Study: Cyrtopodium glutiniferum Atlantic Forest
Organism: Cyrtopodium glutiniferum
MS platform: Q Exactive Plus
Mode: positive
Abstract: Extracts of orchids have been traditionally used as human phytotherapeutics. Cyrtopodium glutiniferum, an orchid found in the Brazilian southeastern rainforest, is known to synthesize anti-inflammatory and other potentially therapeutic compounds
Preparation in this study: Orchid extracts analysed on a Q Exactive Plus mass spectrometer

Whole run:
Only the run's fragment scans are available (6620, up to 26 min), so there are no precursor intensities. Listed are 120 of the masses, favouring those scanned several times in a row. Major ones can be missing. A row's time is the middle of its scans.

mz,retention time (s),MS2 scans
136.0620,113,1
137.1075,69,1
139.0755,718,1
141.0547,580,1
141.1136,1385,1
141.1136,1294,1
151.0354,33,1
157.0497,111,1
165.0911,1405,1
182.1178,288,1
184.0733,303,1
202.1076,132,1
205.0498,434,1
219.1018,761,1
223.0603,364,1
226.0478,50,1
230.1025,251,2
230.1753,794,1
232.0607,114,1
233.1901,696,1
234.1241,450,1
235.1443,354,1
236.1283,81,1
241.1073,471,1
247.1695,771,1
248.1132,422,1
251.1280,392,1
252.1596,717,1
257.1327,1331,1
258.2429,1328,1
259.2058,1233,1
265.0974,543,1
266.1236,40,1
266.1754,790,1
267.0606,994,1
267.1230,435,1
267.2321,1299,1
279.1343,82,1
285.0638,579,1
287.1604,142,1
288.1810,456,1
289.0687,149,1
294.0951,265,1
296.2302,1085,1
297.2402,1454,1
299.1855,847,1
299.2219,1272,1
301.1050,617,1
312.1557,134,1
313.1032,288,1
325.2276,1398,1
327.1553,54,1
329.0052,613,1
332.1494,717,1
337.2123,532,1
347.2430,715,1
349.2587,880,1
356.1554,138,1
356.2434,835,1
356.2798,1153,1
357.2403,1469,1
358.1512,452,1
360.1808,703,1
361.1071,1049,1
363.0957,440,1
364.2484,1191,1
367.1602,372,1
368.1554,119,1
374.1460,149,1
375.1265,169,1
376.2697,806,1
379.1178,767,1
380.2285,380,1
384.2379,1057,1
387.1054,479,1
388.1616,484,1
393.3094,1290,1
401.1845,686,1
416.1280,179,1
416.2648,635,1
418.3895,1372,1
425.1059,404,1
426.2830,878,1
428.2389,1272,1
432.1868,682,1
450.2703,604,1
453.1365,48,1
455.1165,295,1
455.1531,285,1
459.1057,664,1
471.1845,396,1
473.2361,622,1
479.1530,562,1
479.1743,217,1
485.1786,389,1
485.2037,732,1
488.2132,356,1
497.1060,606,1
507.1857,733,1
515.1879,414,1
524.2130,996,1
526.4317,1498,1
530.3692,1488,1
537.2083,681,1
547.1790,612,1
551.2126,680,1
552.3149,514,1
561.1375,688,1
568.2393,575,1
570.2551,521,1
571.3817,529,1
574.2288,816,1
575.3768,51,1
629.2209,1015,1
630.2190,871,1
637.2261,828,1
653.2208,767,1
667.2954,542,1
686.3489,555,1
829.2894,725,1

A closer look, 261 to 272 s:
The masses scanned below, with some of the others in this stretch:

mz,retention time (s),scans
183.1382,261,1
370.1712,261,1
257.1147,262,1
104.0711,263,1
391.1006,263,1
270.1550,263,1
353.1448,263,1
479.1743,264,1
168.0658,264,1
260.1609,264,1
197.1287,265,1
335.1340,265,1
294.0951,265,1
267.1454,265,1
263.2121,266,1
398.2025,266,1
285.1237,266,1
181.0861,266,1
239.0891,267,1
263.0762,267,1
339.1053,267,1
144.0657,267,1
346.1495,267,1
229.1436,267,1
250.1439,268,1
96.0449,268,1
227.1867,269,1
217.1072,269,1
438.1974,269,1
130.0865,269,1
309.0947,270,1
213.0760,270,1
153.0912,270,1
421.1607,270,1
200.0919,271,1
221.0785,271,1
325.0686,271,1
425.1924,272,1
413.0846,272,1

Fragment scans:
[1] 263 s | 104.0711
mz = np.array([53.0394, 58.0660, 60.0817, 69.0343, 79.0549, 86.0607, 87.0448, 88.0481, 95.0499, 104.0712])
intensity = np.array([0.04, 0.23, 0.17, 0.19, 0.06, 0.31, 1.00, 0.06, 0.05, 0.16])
Likely formula C4H9NO2 ([M+H]+, ion C4H10NO2+).
Chance of each structure for C4H9NO2 [M+H]+:
  gamma-Aminobutyric acid, NCCCC(=O)O 36%
  other 64%
Peak formulas, by exact mass:
  58.0660 C3H8N+ (loss of CH2O2)
  60.0817 C3H10N+ (loss of CO2)
  69.0343 C4H5O+ (loss of H2O + NH3)
  86.0607 C4H8NO+ (loss of H2O)
  87.0448 C4H7O2+ (loss of NH3)
  104.0712 precursor

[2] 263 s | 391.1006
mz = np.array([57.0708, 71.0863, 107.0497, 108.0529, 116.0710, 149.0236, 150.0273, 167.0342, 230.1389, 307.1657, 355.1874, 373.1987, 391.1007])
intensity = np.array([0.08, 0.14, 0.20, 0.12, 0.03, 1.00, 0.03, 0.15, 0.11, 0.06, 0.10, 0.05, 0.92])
Likely formula C14H24O10 ([M+K]+, ion C14H24KO10+). Another ion of the same compound would help confirm this.
Peak formulas, by exact mass:
  57.0708 C4H9+
  71.0863 C5H11+
  107.0497 C7H7O+
  149.0236 C8H5O3+
  167.0342 C8H7O4+
  391.1007 precursor

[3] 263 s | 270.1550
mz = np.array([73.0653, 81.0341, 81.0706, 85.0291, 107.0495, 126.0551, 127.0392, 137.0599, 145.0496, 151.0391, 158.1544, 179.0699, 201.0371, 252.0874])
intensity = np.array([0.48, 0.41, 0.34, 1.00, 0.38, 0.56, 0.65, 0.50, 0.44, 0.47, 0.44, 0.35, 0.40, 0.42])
Composition C10H24NO7+; not identified further.
Peak formulas, by exact mass:
  73.0653 C4H9O+ (loss of C6H15NO6)
  81.0341 C5H5O+
  81.0706 C6H9+
  85.0291 C4H5O2+
  107.0495 C7H7O+
  127.0392 C6H7O3+
  137.0599 C8H9O2+
  145.0496 C6H9O4+
  158.1544 C9H20NO+ (loss of CH4O6)

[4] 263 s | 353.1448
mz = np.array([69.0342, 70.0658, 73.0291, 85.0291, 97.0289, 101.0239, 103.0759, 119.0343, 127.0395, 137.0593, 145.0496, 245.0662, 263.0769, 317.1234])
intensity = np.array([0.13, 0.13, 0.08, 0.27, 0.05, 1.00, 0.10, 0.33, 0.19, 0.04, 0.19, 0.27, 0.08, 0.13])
Appears at about the same time as scan 2, and the two masses fit one molecule, C14H24O10, as [M+K]+ there and [M+H]+ here. Without that clue: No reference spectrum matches. No confident formula. Low-mass fragments fit 127.0395 C6H7O3+, 119.0343 C4H7O4+, 103.0759 C5H11O2+, 101.0239 C4H5O3+, 97.0289 C5H5O2+, 85.0291 C4H5O2+, 73.0291 C3H5O2+, 70.0658 C4H8N+, 69.0342 C4H5O+.

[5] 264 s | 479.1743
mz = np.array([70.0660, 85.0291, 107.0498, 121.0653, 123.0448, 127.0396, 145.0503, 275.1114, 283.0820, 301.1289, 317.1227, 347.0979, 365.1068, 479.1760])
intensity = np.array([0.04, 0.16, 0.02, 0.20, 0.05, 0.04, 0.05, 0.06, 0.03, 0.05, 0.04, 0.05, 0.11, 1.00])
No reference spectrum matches. No confident formula. Losses from the precursor: C6H10O5 to 317.1227. Low-mass fragments fit 145.0503 C6H9O4+, 127.0396 C6H7O3+, 123.0448 C7H7O2+, 121.0653 C8H9O+, 107.0498 C7H7O+, 85.0291 C4H5O2+.

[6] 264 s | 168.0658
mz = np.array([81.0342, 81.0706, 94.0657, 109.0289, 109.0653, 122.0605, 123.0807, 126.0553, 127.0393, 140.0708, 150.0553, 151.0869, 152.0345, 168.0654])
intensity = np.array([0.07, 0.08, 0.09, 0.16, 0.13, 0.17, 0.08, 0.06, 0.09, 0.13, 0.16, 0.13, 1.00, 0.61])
Composition C8H10NO3+; not identified further.
Peak formulas, by exact mass:
  81.0342 C5H5O+ (loss of C3H5NO2)
  81.0706 C6H9+ (loss of C2HNO3)
  94.0657 C6H8N+ (loss of C2H2O3)
  109.0289 C6H5O2+ (loss of C2H5NO)
  109.0653 C7H9O+ (loss of CHNO2)
  122.0605 C7H8NO+ (loss of CH2O2)
  126.0553 C6H8NO2+ (loss of C2H2O)
  127.0393 C6H7O3+ (loss of C2H3N)
  140.0708 C7H10NO2+ (loss of CO)
  150.0553 C8H8NO2+ (loss of H2O)
  152.0345 C7H6NO3+ (loss of CH4)
  168.0654 precursor

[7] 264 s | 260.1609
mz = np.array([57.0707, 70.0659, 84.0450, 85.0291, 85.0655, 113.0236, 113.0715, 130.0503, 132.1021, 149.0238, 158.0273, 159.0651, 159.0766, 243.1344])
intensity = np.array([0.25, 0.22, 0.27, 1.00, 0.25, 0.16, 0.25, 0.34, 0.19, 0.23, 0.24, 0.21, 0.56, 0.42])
Likely formula C11H21N3O4 ([M+H]+, ion C11H22N3O4+). Class: Carboxylic acids and derivatives.
Peak formulas, by exact mass:
  57.0707 C4H9+
  70.0659 C4H8N+ (loss of C7H14N2O4)
  84.0450 C4H6NO+ (loss of C7H16N2O3)
  85.0291 C4H5O2+ (loss of C7H17N3O2)
  85.0655 C5H9O+ (loss of C6H13N3O3)
  113.0236 C5H5O3+ (loss of C6H17N3O)
  113.0715 C5H9N2O+ (loss of C6H13NO3)
  130.0503 C5H8NO3+ (loss of C6H14N2O)
  132.1021 C6H14NO2+ (loss of C5H8N2O2)
  159.0651 C7H11O4+ (loss of C4H11N3)
  159.0766 C6H11N2O3+ (loss of C5H11NO)
  243.1344 C11H19N2O4+ (loss of NH3)

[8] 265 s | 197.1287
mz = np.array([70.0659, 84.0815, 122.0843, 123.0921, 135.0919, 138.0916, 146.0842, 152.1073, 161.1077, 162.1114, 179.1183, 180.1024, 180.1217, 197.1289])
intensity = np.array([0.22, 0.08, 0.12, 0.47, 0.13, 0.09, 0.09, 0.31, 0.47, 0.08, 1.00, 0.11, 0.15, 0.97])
Composition C10H17N2O2+; not identified further.
Peak formulas, by exact mass:
  70.0659 C4H8N+ (loss of C6H9NO2)
  84.0815 C5H10N+ (loss of C5H7NO2)
  122.0843 C7H10N2+•
  123.0921 C7H11N2+ (loss of C3H6O2)
  135.0919 C8H11N2+ (loss of C2H6O2)
  138.0916 C8H12NO+ (loss of C2H5NO)
  152.1073 C9H14NO+ (loss of CH3NO)
  161.1077 C10H13N2+ (loss of 2 H2O)
  179.1183 C10H15N2O+ (loss of H2O)
  180.1024 C10H14NO2+ (loss of NH3)
  197.1289 precursor

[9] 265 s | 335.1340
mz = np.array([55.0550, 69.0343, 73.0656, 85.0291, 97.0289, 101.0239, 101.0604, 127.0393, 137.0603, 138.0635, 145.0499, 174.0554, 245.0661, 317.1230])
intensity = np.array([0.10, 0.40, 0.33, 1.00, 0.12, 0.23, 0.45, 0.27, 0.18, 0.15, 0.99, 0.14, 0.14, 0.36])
Composition C14H23O9+; not identified further.
Peak formulas, by exact mass:
  55.0550 C4H7+
  69.0343 C4H5O+
  73.0656 C4H9O+
  85.0291 C4H5O2+
  97.0289 C5H5O2+
  101.0239 C4H5O3+
  101.0604 C5H9O2+
  127.0393 C6H7O3+
  137.0603 C8H9O2+ (loss of C6H14O7)
  145.0499 C6H9O4+ (loss of C8H14O5)
  245.0661 C10H13O7+ (loss of C4H10O2)

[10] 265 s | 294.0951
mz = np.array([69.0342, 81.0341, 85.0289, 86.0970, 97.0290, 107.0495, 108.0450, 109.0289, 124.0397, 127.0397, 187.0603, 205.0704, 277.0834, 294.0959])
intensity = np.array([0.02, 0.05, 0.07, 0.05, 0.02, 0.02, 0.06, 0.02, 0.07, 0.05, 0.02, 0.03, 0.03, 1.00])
Best ion formula, uncertain: C12H17NNaO6+. Another ion of the same compound would help confirm this.
Peak formulas, by exact mass:
  69.0342 C4H5O+
  81.0341 C5H5O+
  85.0289 C4H5O2+
  86.0970 C5H12N+
  97.0290 C5H5O2+ (loss of C7H12NNaO4)
  107.0495 C7H7O+ (loss of C5H10NNaO5)
  108.0450 C6H6NO+ (loss of C6H11NaO5)
  109.0289 C6H5O2+ (loss of C6H12NNaO4)
  124.0397 C6H6NO2+ (loss of C6H11NaO4)
  127.0397 C6H7O3+ (loss of C6H10NNaO3)
  187.0603 C8H11O5+ (loss of C4H6NNaO)
  294.0959 precursor

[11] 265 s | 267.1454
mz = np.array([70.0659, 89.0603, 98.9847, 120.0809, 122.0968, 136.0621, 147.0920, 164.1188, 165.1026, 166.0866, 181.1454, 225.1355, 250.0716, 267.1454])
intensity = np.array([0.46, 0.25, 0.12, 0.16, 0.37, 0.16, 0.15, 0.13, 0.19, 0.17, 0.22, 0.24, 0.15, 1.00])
Formula only (level 4): C12H18N4O3, [M+H]+.
Peak formulas, by exact mass:
  70.0659 C4H8N+ (loss of C8H11N3O3)
  120.0809 C8H10N+ (loss of C4H9N3O3)
  122.0968 C8H12N+ (loss of C4H7N3O3)
  147.0920 C9H11N2+ (loss of C3H8N2O3)
  164.1188 C9H14N3+ (loss of C3H5NO3)
  165.1026 C9H13N2O+ (loss of C3H6N2O2)
  166.0866 C9H12NO2+ (loss of C3H7N3O)
  181.1454 C9H17N4+ (loss of C3H2O3)
  225.1355 C10H17N4O2+ (loss of C2H2O)
  267.1454 precursor

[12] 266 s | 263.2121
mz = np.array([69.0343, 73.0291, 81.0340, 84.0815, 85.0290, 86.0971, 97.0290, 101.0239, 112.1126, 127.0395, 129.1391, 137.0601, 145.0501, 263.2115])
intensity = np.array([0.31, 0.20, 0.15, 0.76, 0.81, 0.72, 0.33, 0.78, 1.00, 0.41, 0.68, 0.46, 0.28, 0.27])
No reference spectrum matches. No confident formula. Low-mass fragments fit 129.1391 C7H17N2+, 112.1126 C7H14N+, 86.0971 C5H12N+, 84.0815 C5H10N+, 81.0340 C5H5O+.

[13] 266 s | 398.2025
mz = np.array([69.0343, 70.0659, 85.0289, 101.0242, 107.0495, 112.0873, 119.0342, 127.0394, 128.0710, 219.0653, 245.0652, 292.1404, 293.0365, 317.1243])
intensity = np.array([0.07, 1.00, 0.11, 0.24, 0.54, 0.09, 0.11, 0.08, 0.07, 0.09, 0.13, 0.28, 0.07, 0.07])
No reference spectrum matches. Tentative formulas, best first: C16H32NO10+ 0.69. Assuming C16H32NO10+: peaks explained: 317.1243 C14H21O8+, 292.1404 C12H22NO7+, 127.0394 C6H7O3+, 119.0342 C4H7O4+, 107.0495 C7H7O+, 101.0242 C4H5O3+, 85.0289 C4H5O2+, 69.0343 C4H5O+.

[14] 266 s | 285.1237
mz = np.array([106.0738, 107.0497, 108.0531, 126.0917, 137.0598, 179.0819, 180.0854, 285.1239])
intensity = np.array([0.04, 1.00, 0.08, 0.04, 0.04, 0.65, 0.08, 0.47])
Composition C16H17N2O3+; not identified further.
Peak formulas, by exact mass:
  107.0497 C7H7O+ (loss of C9H10N2O2)
  126.0917 C7H12NO+ (loss of C9H5NO2)
  137.0598 C8H9O2+ (loss of C8H8N2O)
  179.0819 C9H11N2O2+ (loss of C7H6O)
  285.1239 precursor

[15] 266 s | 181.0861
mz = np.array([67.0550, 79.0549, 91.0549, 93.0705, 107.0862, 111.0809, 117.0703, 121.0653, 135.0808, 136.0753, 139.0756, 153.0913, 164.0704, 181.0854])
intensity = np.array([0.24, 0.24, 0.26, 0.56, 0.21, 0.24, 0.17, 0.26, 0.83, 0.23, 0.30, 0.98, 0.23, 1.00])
Composition C10H13O3+; not identified further.
Peak formulas, by exact mass:
  67.0550 C5H7+ (loss of C5H6O3)
  79.0549 C6H7+ (loss of C4H6O3)
  91.0549 C7H7+ (loss of C3H6O3)
  93.0705 C7H9+ (loss of C3H4O3)
  107.0862 C8H11+ (loss of C2H2O3)
  111.0809 C7H11O+ (loss of C3H2O2)
  117.0703 C9H9+ (loss of CH2O2 + H2O)
  121.0653 C8H9O+ (loss of C2H4O2)
  135.0808 C9H11O+ (loss of CH2O2)
  139.0756 C8H11O2+ (loss of C2H2O)
  153.0913 C9H13O2+ (loss of CO)
  181.0854 precursor

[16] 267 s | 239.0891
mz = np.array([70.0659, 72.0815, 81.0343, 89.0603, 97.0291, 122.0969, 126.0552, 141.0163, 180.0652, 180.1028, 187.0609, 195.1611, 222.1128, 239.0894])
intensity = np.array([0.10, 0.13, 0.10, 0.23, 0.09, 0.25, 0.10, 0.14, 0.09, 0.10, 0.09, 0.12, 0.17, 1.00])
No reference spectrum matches. No confident formula. Low-mass fragments fit 97.0291 C5H5O2+, 89.0603 C4H9O2+, 81.0343 C5H5O+, 72.0815 C4H10N+, 70.0659 C4H8N+.

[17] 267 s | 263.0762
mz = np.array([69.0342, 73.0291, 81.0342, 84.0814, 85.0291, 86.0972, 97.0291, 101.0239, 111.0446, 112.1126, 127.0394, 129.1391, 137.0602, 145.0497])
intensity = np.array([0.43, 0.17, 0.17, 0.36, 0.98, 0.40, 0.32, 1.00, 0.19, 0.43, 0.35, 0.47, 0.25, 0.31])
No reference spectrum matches. No confident formula. Losses from the precursor: C6H10O5 to 101.0239. Low-mass fragments fit 127.0394 C6H7O3+, 111.0446 C6H7O2+, 101.0239 C4H5O3+, 97.0291 C5H5O2+, 85.0291 C4H5O2+, 84.0814 C5H10N+, 81.0342 C5H5O+, 73.0291 C3H5O2+, 69.0342 C4H5O+.

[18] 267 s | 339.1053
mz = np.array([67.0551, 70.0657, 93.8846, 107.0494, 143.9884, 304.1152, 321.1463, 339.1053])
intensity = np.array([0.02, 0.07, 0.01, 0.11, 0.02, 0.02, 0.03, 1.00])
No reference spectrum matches. No confident formula. Low-mass fragments fit 107.0494 C7H7O+, 70.0657 C4H8N+.

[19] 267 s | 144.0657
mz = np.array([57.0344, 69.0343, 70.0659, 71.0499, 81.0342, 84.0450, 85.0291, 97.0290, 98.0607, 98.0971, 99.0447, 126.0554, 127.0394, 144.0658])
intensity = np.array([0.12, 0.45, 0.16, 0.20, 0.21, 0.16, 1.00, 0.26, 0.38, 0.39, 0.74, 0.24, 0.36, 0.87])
Composition C6H10NO3+; not identified further.
Peak formulas, by exact mass:
  57.0344 C3H5O+ (loss of C3H5NO2)
  69.0343 C4H5O+ (loss of C2H5NO2)
  70.0659 C4H8N+ (loss of C2H2O3)
  71.0499 C4H7O+ (loss of C2H3NO2)
  81.0342 C5H5O+ (loss of CH5NO2)
  84.0450 C4H6NO+ (loss of C2H4O2)
  85.0291 C4H5O2+ (loss of C2H5NO)
  97.0290 C5H5O2+ (loss of CH5NO)
  98.0607 C5H8NO+ (loss of CH2O2)
  99.0447 C5H7O2+ (loss of CH3NO)
  126.0554 C6H8NO2+ (loss of H2O)
  127.0394 C6H7O3+ (loss of NH3)
  144.0658 precursor

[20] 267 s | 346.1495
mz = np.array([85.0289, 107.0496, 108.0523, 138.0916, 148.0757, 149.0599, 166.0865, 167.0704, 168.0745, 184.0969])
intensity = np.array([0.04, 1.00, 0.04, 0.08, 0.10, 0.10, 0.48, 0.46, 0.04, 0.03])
Composition C15H24NO8+; not identified further.
Peak formulas, by exact mass:
  107.0496 C7H7O+
  149.0599 C9H9O2+ (loss of C6H15NO6)
  166.0865 C9H12NO2+ (loss of C6H12O6)
  167.0704 C9H11O3+ (loss of C6H13NO5)

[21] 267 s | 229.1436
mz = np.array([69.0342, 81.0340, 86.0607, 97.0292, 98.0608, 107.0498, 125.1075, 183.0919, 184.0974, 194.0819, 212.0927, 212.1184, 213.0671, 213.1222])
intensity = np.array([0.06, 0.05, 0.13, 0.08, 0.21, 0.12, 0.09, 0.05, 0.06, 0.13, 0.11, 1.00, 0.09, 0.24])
Best ion formula, uncertain: C12H21O4+. This spectrum alone may not be enough to confirm it.

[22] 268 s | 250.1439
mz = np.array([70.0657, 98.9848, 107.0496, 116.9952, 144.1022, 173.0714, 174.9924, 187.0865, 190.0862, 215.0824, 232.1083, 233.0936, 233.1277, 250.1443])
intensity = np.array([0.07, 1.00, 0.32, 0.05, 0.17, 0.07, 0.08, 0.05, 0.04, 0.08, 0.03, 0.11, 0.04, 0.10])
Best ion formula, uncertain: C14H20NO3+. Some main peaks are unassigned, so the spectrum may be mixed.

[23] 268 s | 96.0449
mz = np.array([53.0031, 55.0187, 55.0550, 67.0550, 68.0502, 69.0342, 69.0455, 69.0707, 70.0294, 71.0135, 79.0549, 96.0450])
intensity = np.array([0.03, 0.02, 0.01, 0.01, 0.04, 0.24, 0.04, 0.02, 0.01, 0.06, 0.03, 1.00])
Best ion formula, uncertain: C5H6NO+.
Peak formulas, by exact mass:
  53.0031 C3HO+ (loss of C2H5N)
  55.0187 C3H3O+ (loss of C2H3N)
  68.0502 C4H6N+ (loss of CO)
  69.0342 C4H5O+ (loss of HCN)
  70.0294 C3H4NO+ (loss of C2H2)
  96.0450 precursor

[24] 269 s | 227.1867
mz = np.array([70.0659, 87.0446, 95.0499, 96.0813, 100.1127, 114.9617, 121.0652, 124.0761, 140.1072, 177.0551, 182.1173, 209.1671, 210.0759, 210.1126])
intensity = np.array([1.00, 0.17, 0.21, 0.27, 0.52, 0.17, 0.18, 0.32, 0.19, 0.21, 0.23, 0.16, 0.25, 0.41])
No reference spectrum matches. No confident formula. Low-mass fragments fit 140.1072 C8H14NO+, 124.0761 C7H10NO+, 100.1127 C6H14N+, 96.0813 C6H10N+.

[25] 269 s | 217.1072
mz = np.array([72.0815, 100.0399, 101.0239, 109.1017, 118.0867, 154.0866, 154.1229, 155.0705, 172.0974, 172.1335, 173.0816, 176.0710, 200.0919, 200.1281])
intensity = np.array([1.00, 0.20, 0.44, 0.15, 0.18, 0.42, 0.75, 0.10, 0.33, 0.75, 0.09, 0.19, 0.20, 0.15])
Best ion formula, uncertain: C10H17O5+. This spectrum alone may not be enough to confirm it. Some main peaks are unassigned, so the spectrum may be mixed.

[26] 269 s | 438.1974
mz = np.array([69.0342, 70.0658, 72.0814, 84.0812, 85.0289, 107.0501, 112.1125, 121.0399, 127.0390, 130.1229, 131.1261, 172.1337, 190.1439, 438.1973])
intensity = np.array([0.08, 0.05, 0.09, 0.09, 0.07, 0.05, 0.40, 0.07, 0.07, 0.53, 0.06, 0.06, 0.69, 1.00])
Best ion formula, uncertain: C18H32NO11+.
Peak formulas, by exact mass:
  69.0342 C4H5O+
  70.0658 C4H8N+
  72.0814 C4H10N+
  84.0812 C5H10N+
  85.0289 C4H5O2+
  107.0501 C7H7O+
  112.1125 C7H14N+
  127.0390 C6H7O3+
  130.1229 C7H16NO+
  172.1337 C9H18NO2+
  190.1439 C9H20NO3+
  438.1973 precursor

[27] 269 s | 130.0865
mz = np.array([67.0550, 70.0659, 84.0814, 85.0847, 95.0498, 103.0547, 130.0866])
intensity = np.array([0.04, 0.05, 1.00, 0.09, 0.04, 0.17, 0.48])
Likely formula C6H11NO2 ([M+H]+, ion C6H12NO2+).
Peak formulas, by exact mass:
  67.0550 C5H7+ (loss of CH5NO2)
  70.0659 C4H8N+ (loss of C2H4O2)
  84.0814 C5H10N+ (loss of CH2O2)
  130.0866 precursor

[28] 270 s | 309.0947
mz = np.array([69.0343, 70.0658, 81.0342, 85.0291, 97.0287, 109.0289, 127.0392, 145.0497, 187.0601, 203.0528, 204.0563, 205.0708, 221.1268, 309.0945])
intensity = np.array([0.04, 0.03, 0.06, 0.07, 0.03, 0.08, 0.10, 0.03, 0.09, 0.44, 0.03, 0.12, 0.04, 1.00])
Likely formula C13H18O7 ([M+Na]+, ion C13H18NaO7+).
Peak formulas, by exact mass:
  69.0343 C4H5O+
  81.0342 C5H5O+
  85.0291 C4H5O2+
  97.0287 C5H5O2+
  109.0289 C6H5O2+
  127.0392 C6H7O3+ (loss of C7H11NaO4)
  145.0497 C6H9O4+ (loss of C7H9NaO3)
  187.0601 C8H11O5+ (loss of C5H7NaO2)
  203.0528 C6H12NaO6+ (loss of C7H6O)
  205.0708 C8H13O6+ (loss of C5H5NaO)
  309.0945 precursor

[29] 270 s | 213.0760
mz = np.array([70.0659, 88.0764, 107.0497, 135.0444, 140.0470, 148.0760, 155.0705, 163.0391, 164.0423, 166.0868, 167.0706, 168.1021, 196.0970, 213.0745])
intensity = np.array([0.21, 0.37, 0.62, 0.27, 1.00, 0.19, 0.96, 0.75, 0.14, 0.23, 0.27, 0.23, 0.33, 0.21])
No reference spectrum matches. No confident formula. Losses from the precursor: CH2O2 to 167.0706. Low-mass fragments fit 155.0705 C8H11O3+, 148.0760 C9H10NO+, 107.0497 C7H7O+, 70.0659 C4H8N+.

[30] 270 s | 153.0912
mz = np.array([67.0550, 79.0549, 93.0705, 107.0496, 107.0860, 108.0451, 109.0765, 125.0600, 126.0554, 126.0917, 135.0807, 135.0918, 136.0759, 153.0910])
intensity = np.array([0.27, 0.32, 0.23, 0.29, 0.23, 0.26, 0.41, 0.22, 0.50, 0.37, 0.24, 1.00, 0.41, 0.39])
Best ion formula, uncertain: C9H13O2+. Some main peaks are unassigned, so the spectrum may be mixed.

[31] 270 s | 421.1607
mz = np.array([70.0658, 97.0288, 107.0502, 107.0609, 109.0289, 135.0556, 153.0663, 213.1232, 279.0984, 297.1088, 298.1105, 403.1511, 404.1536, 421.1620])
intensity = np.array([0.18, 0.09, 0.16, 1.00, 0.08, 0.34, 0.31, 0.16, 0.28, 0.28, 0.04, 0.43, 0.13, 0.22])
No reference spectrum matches. No confident formula. Losses from the precursor: H2O to 403.1511. Low-mass fragments fit 153.0663 C7H9N2O2+, 135.0556 C7H7N2O+, 109.0289 C6H5O2+, 107.0609 C6H7N2+, 97.0288 C5H5O2+, 70.0658 C4H8N+.

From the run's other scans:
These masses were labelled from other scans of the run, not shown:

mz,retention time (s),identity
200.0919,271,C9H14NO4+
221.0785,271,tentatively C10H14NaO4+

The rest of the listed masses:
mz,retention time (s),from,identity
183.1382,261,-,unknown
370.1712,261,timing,probably [M+NH4]+ of the molecule that gives 391.1006 (C14H24O10)
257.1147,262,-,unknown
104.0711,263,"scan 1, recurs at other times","probably C4H9NO2 [M+H]+ (perhaps background, or a peak's tail)"
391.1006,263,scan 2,probably C14H24O10 [M+K]+
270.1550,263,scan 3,C10H24NO7+
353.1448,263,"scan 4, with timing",probably [M+H]+ of the molecule that gives 391.1006 (C14H24O10)
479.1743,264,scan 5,unknown
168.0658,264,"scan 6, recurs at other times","C8H10NO3+ (perhaps background, or a peak's tail)"
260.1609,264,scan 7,probably C11H21N3O4 [M+H]+
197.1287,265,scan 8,C10H17N2O2+
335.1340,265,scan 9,C14H23O9+
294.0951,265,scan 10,tentatively C12H17NNaO6+
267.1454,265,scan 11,probably C12H18N4O3 [M+H]+
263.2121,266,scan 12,unknown
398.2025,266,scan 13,unknown
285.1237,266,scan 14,C16H17N2O3+
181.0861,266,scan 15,C10H13O3+
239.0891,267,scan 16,unknown
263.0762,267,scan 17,unknown
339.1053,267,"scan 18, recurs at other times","unknown (perhaps background, or a peak's tail)"
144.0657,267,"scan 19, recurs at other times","C6H10NO3+ (perhaps background, or a peak's tail)"
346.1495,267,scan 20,C15H24NO8+
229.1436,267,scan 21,tentatively C12H21O4+
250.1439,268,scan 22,tentatively C14H20NO3+ (the spectrum may be mixed)
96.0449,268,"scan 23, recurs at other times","tentatively C5H6NO+ (perhaps background, or a peak's tail)"
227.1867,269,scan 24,unknown
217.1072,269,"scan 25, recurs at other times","tentatively C10H17O5+ (the spectrum may be mixed) (perhaps background, or a peak's tail)"
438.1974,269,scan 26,tentatively C18H32NO11+
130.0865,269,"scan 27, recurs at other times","probably C6H11NO2 [M+H]+ (perhaps background, or a peak's tail)"
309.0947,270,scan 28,probably C13H18O7 [M+Na]+
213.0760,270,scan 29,unknown
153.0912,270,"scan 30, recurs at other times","tentatively C9H13O2+ (the spectrum may be mixed) (perhaps background, or a peak's tail)"
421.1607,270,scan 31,unknown
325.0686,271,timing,probably [M+K]+ of the molecule that gives 309.0947 (C13H18O7)
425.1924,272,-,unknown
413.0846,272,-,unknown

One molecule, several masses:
- At 263 s, 3 masses probably come from one molecule, C14H24O10: 391.1006 [M+K]+, 353.1448 [M+H]+ and 370.1712 [M+NH4]+.
- At 270 s, 2 masses probably come from one molecule, C13H18O7: 309.0947 [M+Na]+ and 325.0686 [M+K]+.